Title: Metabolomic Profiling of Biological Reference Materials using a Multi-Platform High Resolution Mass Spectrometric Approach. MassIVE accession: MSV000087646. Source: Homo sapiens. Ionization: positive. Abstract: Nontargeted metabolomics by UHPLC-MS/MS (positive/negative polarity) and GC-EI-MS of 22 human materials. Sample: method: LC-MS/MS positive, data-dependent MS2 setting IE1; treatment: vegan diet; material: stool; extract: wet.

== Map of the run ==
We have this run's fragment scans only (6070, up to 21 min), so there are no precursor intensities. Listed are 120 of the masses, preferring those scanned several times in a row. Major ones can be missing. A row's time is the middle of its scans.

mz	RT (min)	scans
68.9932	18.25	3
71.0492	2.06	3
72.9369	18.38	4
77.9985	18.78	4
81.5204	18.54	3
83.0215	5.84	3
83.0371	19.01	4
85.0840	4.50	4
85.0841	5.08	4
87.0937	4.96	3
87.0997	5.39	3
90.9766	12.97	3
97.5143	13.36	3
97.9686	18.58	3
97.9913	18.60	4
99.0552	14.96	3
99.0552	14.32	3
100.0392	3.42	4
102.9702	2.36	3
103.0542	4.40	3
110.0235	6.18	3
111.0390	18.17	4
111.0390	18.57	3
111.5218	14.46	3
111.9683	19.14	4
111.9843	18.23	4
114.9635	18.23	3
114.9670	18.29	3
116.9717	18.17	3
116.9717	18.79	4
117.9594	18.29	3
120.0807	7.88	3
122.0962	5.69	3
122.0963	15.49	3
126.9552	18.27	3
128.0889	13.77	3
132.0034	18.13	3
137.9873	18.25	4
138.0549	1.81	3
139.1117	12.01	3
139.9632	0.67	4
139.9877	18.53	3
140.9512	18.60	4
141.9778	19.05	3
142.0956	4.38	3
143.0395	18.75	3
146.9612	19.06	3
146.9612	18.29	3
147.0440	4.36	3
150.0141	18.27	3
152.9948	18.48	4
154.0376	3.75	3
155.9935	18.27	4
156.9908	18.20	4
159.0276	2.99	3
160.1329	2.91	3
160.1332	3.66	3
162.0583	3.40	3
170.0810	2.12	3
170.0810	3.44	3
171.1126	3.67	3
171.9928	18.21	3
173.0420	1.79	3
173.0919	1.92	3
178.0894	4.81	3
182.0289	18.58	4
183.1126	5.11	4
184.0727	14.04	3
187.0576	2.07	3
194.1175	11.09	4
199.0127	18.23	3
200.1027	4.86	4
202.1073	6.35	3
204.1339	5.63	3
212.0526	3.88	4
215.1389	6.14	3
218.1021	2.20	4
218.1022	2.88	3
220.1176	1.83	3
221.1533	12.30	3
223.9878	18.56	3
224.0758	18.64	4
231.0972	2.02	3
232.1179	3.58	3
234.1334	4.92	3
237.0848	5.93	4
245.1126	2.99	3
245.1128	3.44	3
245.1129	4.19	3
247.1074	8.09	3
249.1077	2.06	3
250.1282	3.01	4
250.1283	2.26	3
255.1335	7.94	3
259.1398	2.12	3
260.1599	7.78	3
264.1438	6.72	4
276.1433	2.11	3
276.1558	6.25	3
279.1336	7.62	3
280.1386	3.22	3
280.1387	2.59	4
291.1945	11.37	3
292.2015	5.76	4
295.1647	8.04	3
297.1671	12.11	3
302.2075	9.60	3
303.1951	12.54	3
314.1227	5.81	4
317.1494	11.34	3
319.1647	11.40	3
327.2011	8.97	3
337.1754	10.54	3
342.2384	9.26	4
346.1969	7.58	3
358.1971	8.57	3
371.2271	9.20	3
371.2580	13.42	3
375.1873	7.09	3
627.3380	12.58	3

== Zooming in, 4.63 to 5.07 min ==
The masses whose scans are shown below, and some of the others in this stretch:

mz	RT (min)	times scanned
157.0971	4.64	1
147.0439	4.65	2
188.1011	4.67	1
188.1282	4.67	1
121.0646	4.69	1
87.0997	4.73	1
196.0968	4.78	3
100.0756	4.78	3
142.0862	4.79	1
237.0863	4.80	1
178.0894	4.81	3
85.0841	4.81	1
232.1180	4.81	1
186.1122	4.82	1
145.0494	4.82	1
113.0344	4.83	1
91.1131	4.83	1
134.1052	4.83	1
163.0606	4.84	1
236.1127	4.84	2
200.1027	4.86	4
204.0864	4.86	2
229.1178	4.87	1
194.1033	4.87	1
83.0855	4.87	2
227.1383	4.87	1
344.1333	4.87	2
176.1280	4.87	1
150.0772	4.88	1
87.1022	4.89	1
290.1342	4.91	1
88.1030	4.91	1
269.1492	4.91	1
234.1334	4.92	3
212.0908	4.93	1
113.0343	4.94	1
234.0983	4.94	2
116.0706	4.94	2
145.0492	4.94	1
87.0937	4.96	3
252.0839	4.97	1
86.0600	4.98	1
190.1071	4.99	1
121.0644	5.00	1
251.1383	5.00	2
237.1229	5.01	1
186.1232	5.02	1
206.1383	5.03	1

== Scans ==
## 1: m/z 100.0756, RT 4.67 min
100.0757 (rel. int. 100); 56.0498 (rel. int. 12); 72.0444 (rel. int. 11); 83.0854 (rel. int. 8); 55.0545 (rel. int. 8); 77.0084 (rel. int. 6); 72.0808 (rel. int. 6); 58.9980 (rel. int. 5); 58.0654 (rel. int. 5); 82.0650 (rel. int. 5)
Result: The ion is C5H10NO+.
Peaks: 100.0757 precursor; 82.0650 C5H8N+ (H2O lost); 72.0808 C4H10N+ (CO lost); 72.0444 C3H6NO+ (C2H4 lost); 58.0654 C3H8N+ (C2H2O lost); 56.0498 C3H6N+ (C2H4O lost); 55.0545 C4H7+ (CH3NO lost)

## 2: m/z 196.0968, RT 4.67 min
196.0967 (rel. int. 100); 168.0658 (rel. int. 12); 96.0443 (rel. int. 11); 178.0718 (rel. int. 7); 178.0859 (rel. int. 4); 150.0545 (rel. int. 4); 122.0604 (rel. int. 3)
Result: The ion is C10H14NO3+.
Peaks: 196.0967 precursor; 178.0859 C10H12NO2+ (H2O lost); 168.0658 C8H10NO3+ (C2H4 lost); 150.0545 C8H8NO2+ (C2H6O lost); 122.0604 C7H8NO+ (C3H6O2 lost); 96.0443 C5H6NO+

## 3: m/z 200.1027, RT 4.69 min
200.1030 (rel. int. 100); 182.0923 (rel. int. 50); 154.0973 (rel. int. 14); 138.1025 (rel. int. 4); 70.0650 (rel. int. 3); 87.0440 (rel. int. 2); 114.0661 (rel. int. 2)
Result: C8H14N3O3+; most likely C8H13N3O3 as [M+H]+. No structure assigned.
Peaks: 200.1030 precursor; 182.0923 C8H12N3O2+ (H2O lost); 154.0973 C7H12N3O+ (CH2O2 lost); 138.1025 C7H12N3+ (CH2O3 lost); 87.0440 C4H7O2+; 70.0650 C4H8N+
Candidates for C8H13N3O3 [M+H]+, with the chance of each: 2-(2-hydroxyethylamino)-3-(1H-imidazol-5-yl)propanoic acid, O=C(O)C(Cc1cnc[nH]1)NCCO (0.06); 4-(2-imino-3-methyl-5-oxoimidazolidin-1-yl)butanoic acid, CN1CC(=O)N(CCCC(=O)O)C1=N (0.04); other (0.90)

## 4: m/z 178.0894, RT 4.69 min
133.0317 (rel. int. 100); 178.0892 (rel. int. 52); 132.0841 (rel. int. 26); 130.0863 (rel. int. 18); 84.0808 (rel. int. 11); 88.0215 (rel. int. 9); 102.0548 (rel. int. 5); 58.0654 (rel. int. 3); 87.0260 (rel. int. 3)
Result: C7H16NO2S+; most likely C7H15NO2S as [M+H]+. No structure assigned.
Peaks: 178.0892 precursor; 133.0317 C5H9O2S+ (C2H7N lost); 132.0841 C6H14NS+ (CH2O2 lost); 130.0863 C6H12NO2+ (CH4S lost); 102.0548 C4H8NO2+ (C3H8S lost); 88.0215 C3H6NS+ (C4H10O2 lost); 84.0808 C5H10N+ (C2H6O2S lost)
Candidates for C7H15NO2S [M+H]+, with the chance of each: 2-(dimethylamino)-4-methylsulfanylbutanoic acid, CSCCC(C(=O)O)N(C)C (0.35); 2-(ethylamino)-4-methylsulfanylbutanoic acid, CCNC(CCSC)C(=O)O (0.06); other (0.59)

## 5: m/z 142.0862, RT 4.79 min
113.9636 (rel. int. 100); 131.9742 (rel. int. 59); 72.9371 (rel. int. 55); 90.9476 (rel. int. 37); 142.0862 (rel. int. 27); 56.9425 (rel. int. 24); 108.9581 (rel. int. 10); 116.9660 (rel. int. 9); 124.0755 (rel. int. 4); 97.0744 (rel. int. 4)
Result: Best ion formula, uncertain: C7H12NO2+. Another ion of the same compound would help confirm this. Much of the strong signal is not assigned to this ion.

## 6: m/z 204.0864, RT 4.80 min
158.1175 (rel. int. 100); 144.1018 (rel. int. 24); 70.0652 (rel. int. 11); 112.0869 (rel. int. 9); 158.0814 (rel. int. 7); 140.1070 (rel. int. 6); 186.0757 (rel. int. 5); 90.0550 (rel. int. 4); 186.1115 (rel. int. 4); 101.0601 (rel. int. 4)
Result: C8H14NO5+; most likely C8H13NO5 as [M+H]+. No structure assigned.

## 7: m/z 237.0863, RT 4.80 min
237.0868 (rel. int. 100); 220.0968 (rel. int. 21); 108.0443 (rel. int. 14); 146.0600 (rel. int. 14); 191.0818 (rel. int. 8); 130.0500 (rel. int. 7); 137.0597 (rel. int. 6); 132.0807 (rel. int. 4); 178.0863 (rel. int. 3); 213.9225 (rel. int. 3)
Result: Best ion formula, uncertain: C11H13N2O4+. A better scan would help confirm this.
Peaks: 237.0868 precursor; 191.0818 C10H11N2O2+ (CH2O2 lost); 178.0863 C10H12NO2+ (CHNO2 lost); 146.0600 C9H8NO+ (C2H5NO3 lost); 137.0597 C8H9O2+; 132.0807 C9H10N+; 130.0500 C5H8NO3+; 108.0443 C6H6NO+

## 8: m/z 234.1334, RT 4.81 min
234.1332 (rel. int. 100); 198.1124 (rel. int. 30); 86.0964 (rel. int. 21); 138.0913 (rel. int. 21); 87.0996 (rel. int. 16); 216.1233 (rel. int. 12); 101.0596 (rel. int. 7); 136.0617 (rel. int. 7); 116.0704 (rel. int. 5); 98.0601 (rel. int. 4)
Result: C10H20NO5+; most likely C10H19NO5 as [M+H]+. No structure assigned.
Peaks: 234.1332 precursor; 216.1233 C10H18NO4+ (H2O lost); 198.1124 C10H16NO3+ (2 H2O lost); 138.0913 C8H12NO+; 116.0704 C5H10NO2+; 101.0596 C5H9O2+; 98.0601 C5H8NO+; 86.0964 C5H12N+

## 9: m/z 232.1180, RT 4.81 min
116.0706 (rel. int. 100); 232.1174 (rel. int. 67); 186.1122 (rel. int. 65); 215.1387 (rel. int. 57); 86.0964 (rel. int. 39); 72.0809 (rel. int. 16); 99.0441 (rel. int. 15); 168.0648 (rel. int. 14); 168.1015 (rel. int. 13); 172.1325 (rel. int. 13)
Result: C10H18NO5+; most likely C10H17NO5 as [M+H]+. No structure assigned. Class: Carboxylic acids and derivatives.
Peaks: 232.1174 precursor; 186.1122 C9H16NO3+ (CH2O2 lost); 168.1015 C9H14NO2+ (CH2O2 + H2O lost); 168.0648 C8H10NO3+; 116.0706 C5H10NO2+; 99.0441 C5H7O2+; 86.0964 C5H12N+; 72.0809 C4H10N+
Candidates for C10H17NO5 [M+H]+, with the chance of each: aminoadipic-acid-C4:0, CCCC(=O)NC(CCCC(=O)O)C(=O)O (0.10); other (0.90)

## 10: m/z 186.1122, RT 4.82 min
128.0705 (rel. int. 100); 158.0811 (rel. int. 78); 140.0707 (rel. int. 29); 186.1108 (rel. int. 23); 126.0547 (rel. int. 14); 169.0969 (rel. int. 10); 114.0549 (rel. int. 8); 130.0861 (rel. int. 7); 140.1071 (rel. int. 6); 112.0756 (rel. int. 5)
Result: The ion is C9H16NO3+. Class: Carboxylic acids and derivatives.
Peaks: 186.1108 precursor; 158.0811 C7H12NO3+ (C2H4 lost); 140.1071 C8H14NO+ (CH2O2 lost); 140.0707 C7H10NO2+ (C2H6O lost); 130.0861 C6H12NO2+ (C3H4O lost); 128.0705 C6H10NO2+ (C3H6O lost); 126.0547 C6H8NO2+ (C3H8O lost); 114.0549 C5H8NO2+ (C4H8O lost); 112.0756 C6H10NO+ (C3H6O2 lost)

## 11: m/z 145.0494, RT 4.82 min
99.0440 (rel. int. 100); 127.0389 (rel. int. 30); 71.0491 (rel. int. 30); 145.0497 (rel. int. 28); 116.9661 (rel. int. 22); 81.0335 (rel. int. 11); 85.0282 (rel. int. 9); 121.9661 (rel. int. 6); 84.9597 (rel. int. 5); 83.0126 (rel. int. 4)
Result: The ion is C6H9O4+.
Peaks: 145.0497 precursor; 127.0389 C6H7O3+ (H2O lost); 99.0440 C5H7O2+ (CH2O2 lost); 85.0282 C4H5O2+ (C2H4O2 lost); 83.0126 C4H3O2+ (C2H6O2 lost); 81.0335 C5H5O+ (CH2O2 + H2O lost); 71.0491 C4H7O+ (C2H2O3 lost)

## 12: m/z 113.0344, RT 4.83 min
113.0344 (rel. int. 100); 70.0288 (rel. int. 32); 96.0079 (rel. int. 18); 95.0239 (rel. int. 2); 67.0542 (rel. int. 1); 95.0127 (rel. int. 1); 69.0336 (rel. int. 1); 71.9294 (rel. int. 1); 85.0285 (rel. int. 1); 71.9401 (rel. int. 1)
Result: C4H4N2O2, seen as [M+H]+. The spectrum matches Uracil, c1(=O)[nH]ccc(=O)[nH]1 (MSI level 2).
Peaks: 113.0344 precursor; 96.0079 C4H2NO2+ (NH3 lost); 95.0239 C4H3N2O+ (H2O lost); 70.0288 C3H4NO+ (HNCO lost)

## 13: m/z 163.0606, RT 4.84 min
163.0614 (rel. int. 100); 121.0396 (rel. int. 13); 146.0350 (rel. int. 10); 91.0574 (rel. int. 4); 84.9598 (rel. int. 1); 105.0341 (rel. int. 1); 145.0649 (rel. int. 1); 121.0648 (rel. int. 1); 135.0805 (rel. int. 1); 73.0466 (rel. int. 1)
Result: Mass differences fit NH3 to 146.0350.

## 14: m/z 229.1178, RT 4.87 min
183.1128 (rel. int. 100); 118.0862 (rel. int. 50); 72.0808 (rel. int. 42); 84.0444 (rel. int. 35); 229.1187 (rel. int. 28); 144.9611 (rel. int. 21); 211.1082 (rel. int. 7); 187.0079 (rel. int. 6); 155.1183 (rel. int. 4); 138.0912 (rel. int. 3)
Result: The ion is C10H17N2O4+. Class: Carboxylic acids and derivatives.
Peaks: 229.1187 precursor; 211.1082 C10H15N2O3+ (H2O lost); 183.1128 C9H15N2O2+ (CH2O2 lost); 155.1183 C8H15N2O+ (C2H2O3 lost); 118.0862 C5H12NO2+; 84.0444 C4H6NO+; 72.0808 C4H10N+
Candidates, with the chance of each: H-glu-val-oh, CC(C)C(NC(=O)C(N)CCC(=O)O)C(=O)O as [M+H-H2O]+ (0.18); Pyroglutamylvaline, CC(C)C(NC(=O)C1CCC(=O)N1)C(=O)O as [M+H]+ (0.15); other (0.67)

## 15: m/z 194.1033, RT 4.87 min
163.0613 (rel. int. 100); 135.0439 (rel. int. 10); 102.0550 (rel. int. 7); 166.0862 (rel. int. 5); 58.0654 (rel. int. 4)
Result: C8H12N5O+; most likely C8H11N5O as [M+H]+. No structure assigned.
Peaks: 163.0613 C7H7N4O+ (CH5N lost)
Candidates for C8H11N5O [M+H]+, with the chance of each: CNCc1c[nH]c2nc(N)[nH]c(=O)c12 (0.20); N-6-methyl mucronatine, CNc1nc(OC)n(C)c2ncnc1-2 (0.03); other (0.77)

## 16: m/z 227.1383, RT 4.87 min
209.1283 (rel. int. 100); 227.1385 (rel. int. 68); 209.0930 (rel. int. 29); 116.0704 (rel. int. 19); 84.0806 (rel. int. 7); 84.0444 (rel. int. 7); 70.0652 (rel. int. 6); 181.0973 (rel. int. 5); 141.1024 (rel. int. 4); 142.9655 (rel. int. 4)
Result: C11H19N2O3+; most likely C11H18N2O3 as [M+H]+. No structure assigned.
Peaks: 227.1385 precursor; 209.1283 C11H17N2O2+ (H2O lost); 181.0973 C9H13N2O2+ (C2H6O lost); 141.1024 C7H13N2O+ (C4H6O2 lost); 116.0704 C5H10NO2+; 84.0806 C5H10N+; 84.0444 C4H6NO+; 70.0652 C4H8N+

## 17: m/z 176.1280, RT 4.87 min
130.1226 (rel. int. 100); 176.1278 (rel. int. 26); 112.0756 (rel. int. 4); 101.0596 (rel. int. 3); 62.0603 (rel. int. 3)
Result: C8H18NO3+; most likely C8H17NO3 as [M+H]+. No structure assigned. Class: Carboxylic acids and derivatives.
Peaks: 176.1278 precursor; 130.1226 C7H16NO+ (CH2O2 lost); 112.0756 C6H10NO+
Candidates for C8H17NO3 [M+H]+, with the chance of each: 2-(1-hydroxypropan-2-ylamino)-3-methylbutanoic acid, CC(CO)NC(C(=O)O)C(C)C (0.18); other (0.82)

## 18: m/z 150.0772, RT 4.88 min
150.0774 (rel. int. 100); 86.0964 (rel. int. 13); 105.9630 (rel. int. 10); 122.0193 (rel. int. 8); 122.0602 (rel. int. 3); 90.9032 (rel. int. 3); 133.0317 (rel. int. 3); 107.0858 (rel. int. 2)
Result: C6H8N5+; most likely C6H7N5 as [M+H]+. No structure assigned.

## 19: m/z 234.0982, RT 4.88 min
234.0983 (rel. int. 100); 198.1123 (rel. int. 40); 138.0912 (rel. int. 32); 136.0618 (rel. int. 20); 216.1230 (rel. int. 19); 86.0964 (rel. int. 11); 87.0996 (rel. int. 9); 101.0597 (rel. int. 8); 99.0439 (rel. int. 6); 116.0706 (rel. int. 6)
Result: Fragments with one fitting formula: 138.0912 C8H12NO+, 136.0618 C5H6N5+, 116.0706 C5H10NO2+, 101.0597 C5H9O2+, 99.0439 C5H7O2+, 86.0964 C5H12N+. Commonly read as 136.0618 (protonated adenine), 86.0964 (leucine or isoleucine immonium), though other structures fit.

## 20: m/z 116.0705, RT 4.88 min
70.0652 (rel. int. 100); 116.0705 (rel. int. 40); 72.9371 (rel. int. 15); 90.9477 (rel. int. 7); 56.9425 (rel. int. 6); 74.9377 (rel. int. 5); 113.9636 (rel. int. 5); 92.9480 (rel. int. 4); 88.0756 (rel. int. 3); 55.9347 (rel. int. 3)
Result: The ion is C5H10NO2+. Class: Carboxylic acids and derivatives.
Peaks: 116.0705 precursor; 70.0652 C4H8N+ (CH2O2 lost)
Candidates for C5H9NO2 [M+H]+, with the chance of each: Proline, O=C(O)C1CCCN1 (0.41); other (0.59)

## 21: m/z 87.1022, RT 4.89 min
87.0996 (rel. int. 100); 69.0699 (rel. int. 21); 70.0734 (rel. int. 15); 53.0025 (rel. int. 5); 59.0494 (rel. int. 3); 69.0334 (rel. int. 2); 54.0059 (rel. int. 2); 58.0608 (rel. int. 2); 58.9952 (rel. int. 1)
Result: Not annotated.

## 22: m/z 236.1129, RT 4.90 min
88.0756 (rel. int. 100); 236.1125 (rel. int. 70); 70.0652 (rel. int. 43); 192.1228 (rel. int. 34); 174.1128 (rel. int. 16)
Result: The ion is C9H18NO6+.
Peaks: 236.1125 precursor; 192.1228 C8H18NO4+ (CO2 lost); 174.1128 C8H16NO3+ (CH2O3 lost); 88.0756 C4H10NO+; 70.0652 C4H8N+

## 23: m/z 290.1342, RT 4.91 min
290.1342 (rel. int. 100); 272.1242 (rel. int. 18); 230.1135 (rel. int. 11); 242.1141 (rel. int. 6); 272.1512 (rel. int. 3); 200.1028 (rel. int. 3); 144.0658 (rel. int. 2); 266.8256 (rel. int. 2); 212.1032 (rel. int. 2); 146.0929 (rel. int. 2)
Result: C11H20N3O6+; most likely C11H19N3O6 as [M+H]+. No structure assigned.
Peaks: 290.1342 precursor; 272.1242 C11H18N3O5+ (H2O lost); 242.1141 C10H16N3O4+ (CH4O2 lost); 230.1135 C9H16N3O4+ (C2H4O2 lost); 212.1032 C9H14N3O3+ (C2H6O3 lost); 200.1028 C8H14N3O3+ (C3H6O3 lost); 146.0929 C5H12N3O2+; 144.0658 C6H10NO3+

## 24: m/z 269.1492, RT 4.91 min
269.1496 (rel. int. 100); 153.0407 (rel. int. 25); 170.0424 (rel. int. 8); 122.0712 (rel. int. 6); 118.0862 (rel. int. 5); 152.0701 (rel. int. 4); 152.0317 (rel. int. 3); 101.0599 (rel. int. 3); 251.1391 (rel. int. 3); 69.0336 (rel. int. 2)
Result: Mass differences fit H2O to 251.1391. Fragments with one fitting formula: 122.0712 C6H8N3+, 118.0862 C5H12NO2+, 101.0599 C5H9O2+, 69.0336 C4H5O+.

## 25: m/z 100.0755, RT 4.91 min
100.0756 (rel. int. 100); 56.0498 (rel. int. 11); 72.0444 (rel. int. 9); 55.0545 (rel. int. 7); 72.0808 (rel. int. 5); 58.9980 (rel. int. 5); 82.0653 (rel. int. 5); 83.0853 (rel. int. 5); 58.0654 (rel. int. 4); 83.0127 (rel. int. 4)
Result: The ion is C5H10NO+.
Peaks: 100.0756 precursor; 82.0653 C5H8N+ (H2O lost); 72.0808 C4H10N+ (CO lost); 72.0444 C3H6NO+ (C2H4 lost); 58.0654 C3H8N+ (C2H2O lost); 56.0498 C3H6N+ (C2H4O lost); 55.0545 C4H7+ (CH3NO lost)

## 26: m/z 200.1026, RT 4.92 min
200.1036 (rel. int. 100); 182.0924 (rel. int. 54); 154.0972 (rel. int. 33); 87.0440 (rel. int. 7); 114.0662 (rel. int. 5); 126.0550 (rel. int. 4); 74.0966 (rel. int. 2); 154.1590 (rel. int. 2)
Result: The ion is C8H14N3O3+. Class: Carboxylic acids and derivatives.
Peaks: 200.1036 precursor; 182.0924 C8H12N3O2+ (H2O lost); 154.0972 C7H12N3O+ (CH2O2 lost); 126.0550 C6H8NO2+ (C2H6N2O lost); 114.0662 C4H8N3O+ (C4H6O2 lost); 87.0440 C4H7O2+; 74.0966 C4H12N+

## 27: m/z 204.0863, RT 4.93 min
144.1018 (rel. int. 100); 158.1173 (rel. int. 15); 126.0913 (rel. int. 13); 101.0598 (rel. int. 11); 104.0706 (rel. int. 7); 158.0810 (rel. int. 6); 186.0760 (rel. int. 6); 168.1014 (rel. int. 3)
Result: The ion is C8H14NO5+. Class: Carboxylic acids and derivatives.
Peaks: 186.0760 C8H12NO4+ (H2O lost); 158.0810 C7H12NO3+ (CH2O2 lost); 126.0913 C7H12NO+ (CH2O4 lost); 104.0706 C4H10NO2+; 101.0598 C5H9O2+

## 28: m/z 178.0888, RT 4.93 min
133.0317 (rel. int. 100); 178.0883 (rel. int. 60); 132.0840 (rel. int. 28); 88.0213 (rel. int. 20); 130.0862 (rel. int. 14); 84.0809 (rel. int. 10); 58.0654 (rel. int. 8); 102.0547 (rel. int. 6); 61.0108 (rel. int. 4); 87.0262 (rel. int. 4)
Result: The ion is C7H16NO2S+. Class: Carboxylic acids and derivatives.
Peaks: 178.0883 precursor; 133.0317 C5H9O2S+ (C2H7N lost); 132.0840 C6H14NS+ (CH2O2 lost); 130.0862 C6H12NO2+ (CH4S lost); 102.0547 C4H8NO2+ (C3H8S lost); 88.0213 C3H6NS+ (C4H10O2 lost); 84.0809 C5H10N+ (C2H6O2S lost); 58.0654 C3H8N+

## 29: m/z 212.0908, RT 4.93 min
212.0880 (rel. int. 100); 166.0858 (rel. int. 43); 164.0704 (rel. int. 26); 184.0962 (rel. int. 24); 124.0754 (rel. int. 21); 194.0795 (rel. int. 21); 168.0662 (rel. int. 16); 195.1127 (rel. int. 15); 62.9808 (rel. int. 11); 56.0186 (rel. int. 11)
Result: Formula candidates: C10H14NO4+, score 0.88. If right, neutral C10H13NO4, [M+H]+. Under C10H14NO4+: peaks explained: 184.0962 C9H14NO3+, 168.0662 C8H10NO3+, 166.0858 C9H12NO2+, 164.0704 C9H10NO2+, 124.0754 C7H10NO+. Mass differences fit H2O to 194.0795, CO to 184.0962, CH2O2 to 166.0858.

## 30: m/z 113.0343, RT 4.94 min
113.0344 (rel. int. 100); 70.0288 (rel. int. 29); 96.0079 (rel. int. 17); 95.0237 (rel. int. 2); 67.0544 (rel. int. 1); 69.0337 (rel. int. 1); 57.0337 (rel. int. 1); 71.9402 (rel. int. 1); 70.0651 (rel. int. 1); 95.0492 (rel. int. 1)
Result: Level 2: Uracil | C4H4N2O2 | [M+H]+ | O=c1cc[nH]c(=O)[nH]1 Stereochemistry is not determined. Compound class: Organoheterocyclic compounds > Diazines.
Peaks: 113.0344 precursor; 96.0079 C4H2NO2+ (NH3 lost); 95.0237 C4H3N2O+ (H2O lost); 70.0288 C3H4NO+ (HNCO lost)

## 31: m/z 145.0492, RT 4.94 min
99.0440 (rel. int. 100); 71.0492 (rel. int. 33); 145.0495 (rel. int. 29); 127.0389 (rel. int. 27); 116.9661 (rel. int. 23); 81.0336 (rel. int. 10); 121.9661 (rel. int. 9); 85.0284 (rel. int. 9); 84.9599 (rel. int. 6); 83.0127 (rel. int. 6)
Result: The ion is C6H9O4+.
Peaks: 145.0495 precursor; 127.0389 C6H7O3+ (H2O lost); 99.0440 C5H7O2+ (CH2O2 lost); 85.0284 C4H5O2+ (C2H4O2 lost); 83.0127 C4H3O2+ (C2H6O2 lost); 81.0336 C5H5O+ (CH2O2 + H2O lost); 71.0492 C4H7O+ (C2H2O3 lost)

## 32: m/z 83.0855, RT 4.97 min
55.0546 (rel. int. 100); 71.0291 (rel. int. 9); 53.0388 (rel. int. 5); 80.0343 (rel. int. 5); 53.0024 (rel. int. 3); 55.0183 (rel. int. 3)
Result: The ion is C6H11+.
Peaks: 55.0546 C4H7+ (C2H4 lost); 53.0388 C4H5+ (C2H6 lost)
Candidates for C6H12O [M+H-H2O]+, with the chance of each: 3-Hexen-1-ol, CCC=CCCO (0.20); 1-hexen-3-ol, C=CC(O)CCC (0.08); Cyclohexanol, OC1CCCCC1 (0.06); other (0.66)

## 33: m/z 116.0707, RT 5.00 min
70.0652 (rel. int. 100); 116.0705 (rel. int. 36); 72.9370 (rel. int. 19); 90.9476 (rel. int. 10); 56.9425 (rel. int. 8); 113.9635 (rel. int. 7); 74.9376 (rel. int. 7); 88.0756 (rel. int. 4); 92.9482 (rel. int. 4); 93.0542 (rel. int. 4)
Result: The ion is C5H10NO2+. Class: Carboxylic acids and derivatives.
Peaks: 116.0705 precursor; 70.0652 C4H8N+ (CH2O2 lost)
Candidates for C5H9NO2 [M+H]+, with the chance of each: Proline, O=C(O)C1CCCN1 (0.41); other (0.59)

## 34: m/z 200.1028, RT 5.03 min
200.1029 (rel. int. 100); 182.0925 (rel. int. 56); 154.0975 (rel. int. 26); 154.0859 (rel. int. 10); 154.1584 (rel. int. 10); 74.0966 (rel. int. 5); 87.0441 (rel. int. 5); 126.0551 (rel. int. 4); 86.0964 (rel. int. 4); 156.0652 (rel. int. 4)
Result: C8H14N3O3+; most likely C8H13N3O3 as [M+H]+. No structure assigned.
Peaks: 200.1029 precursor; 182.0925 C8H12N3O2+ (H2O lost); 156.0652 C7H10NO3+ (CH4N2 lost); 154.0975 C7H12N3O+ (CH2O2 lost); 126.0551 C6H8NO2+ (C2H6N2O lost); 87.0441 C4H7O2+; 86.0964 C5H12N+; 74.0966 C4H12N+
Candidates for C8H13N3O3 [M+H]+, with the chance of each: 4-(2-imino-3-methyl-5-oxoimidazolidin-1-yl)butanoic acid, CN1CC(=O)N(CCCC(=O)O)C1=N (0.19); CN1CC(=O)NC1=NCCCC(=O)O (in silico) (0.03); other (0.78)

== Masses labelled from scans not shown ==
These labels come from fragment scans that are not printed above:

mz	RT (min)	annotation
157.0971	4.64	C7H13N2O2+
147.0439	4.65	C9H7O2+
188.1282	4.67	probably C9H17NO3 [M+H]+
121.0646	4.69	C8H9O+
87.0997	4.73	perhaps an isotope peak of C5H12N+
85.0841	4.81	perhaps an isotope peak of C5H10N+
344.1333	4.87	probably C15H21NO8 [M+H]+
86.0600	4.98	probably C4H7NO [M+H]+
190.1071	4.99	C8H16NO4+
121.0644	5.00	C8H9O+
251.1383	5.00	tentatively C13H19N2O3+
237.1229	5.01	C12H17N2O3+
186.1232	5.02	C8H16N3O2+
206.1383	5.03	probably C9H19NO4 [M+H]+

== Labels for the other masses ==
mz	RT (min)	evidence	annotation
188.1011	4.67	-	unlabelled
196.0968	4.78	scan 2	C10H14NO3+
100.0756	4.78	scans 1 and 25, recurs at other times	C5H10NO+ (perhaps background, or a peak's tail)
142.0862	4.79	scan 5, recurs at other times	tentatively C7H12NO2+ (the spectrum may be mixed) (perhaps background, or a peak's tail)
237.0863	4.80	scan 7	tentatively C11H13N2O4+
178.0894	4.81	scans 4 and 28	probably C7H15NO2S [M+H]+
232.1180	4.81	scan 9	probably C10H17NO5 [M+H]+
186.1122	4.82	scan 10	C9H16NO3+
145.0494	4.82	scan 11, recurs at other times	C6H9O4+ (perhaps background, or a peak's tail)
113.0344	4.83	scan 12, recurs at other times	putatively Uracil, C4H4N2O2 [M+H]+ (perhaps background, or a peak's tail)
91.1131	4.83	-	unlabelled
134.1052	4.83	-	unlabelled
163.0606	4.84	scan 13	unlabelled
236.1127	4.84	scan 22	C9H18NO6+
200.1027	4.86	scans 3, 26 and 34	probably C8H13N3O3 [M+H]+
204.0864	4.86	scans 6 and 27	probably C8H13NO5 [M+H]+
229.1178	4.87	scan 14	C10H17N2O4+
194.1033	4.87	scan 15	probably C8H11N5O [M+H]+
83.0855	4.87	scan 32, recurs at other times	C6H11+ (perhaps background, or a peak's tail)
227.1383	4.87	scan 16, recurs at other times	probably C11H18N2O3 [M+H]+ (perhaps background, or a peak's tail)
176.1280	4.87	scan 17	probably C8H17NO3 [M+H]+
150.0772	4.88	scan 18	probably C6H7N5 [M+H]+
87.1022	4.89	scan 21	unlabelled
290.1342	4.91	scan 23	probably C11H19N3O6 [M+H]+
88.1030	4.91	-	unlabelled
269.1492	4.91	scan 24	unlabelled
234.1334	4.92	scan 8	probably C10H19NO5 [M+H]+
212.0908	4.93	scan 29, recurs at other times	unlabelled (perhaps background, or a peak's tail)
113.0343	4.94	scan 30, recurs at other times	putatively Uracil, C4H4N2O2 [M+H]+ (perhaps background, or a peak's tail)
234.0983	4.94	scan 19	unlabelled
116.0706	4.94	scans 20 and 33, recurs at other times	C5H10NO2+ (perhaps background, or a peak's tail)
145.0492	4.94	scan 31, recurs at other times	C6H9O4+ (perhaps background, or a peak's tail)
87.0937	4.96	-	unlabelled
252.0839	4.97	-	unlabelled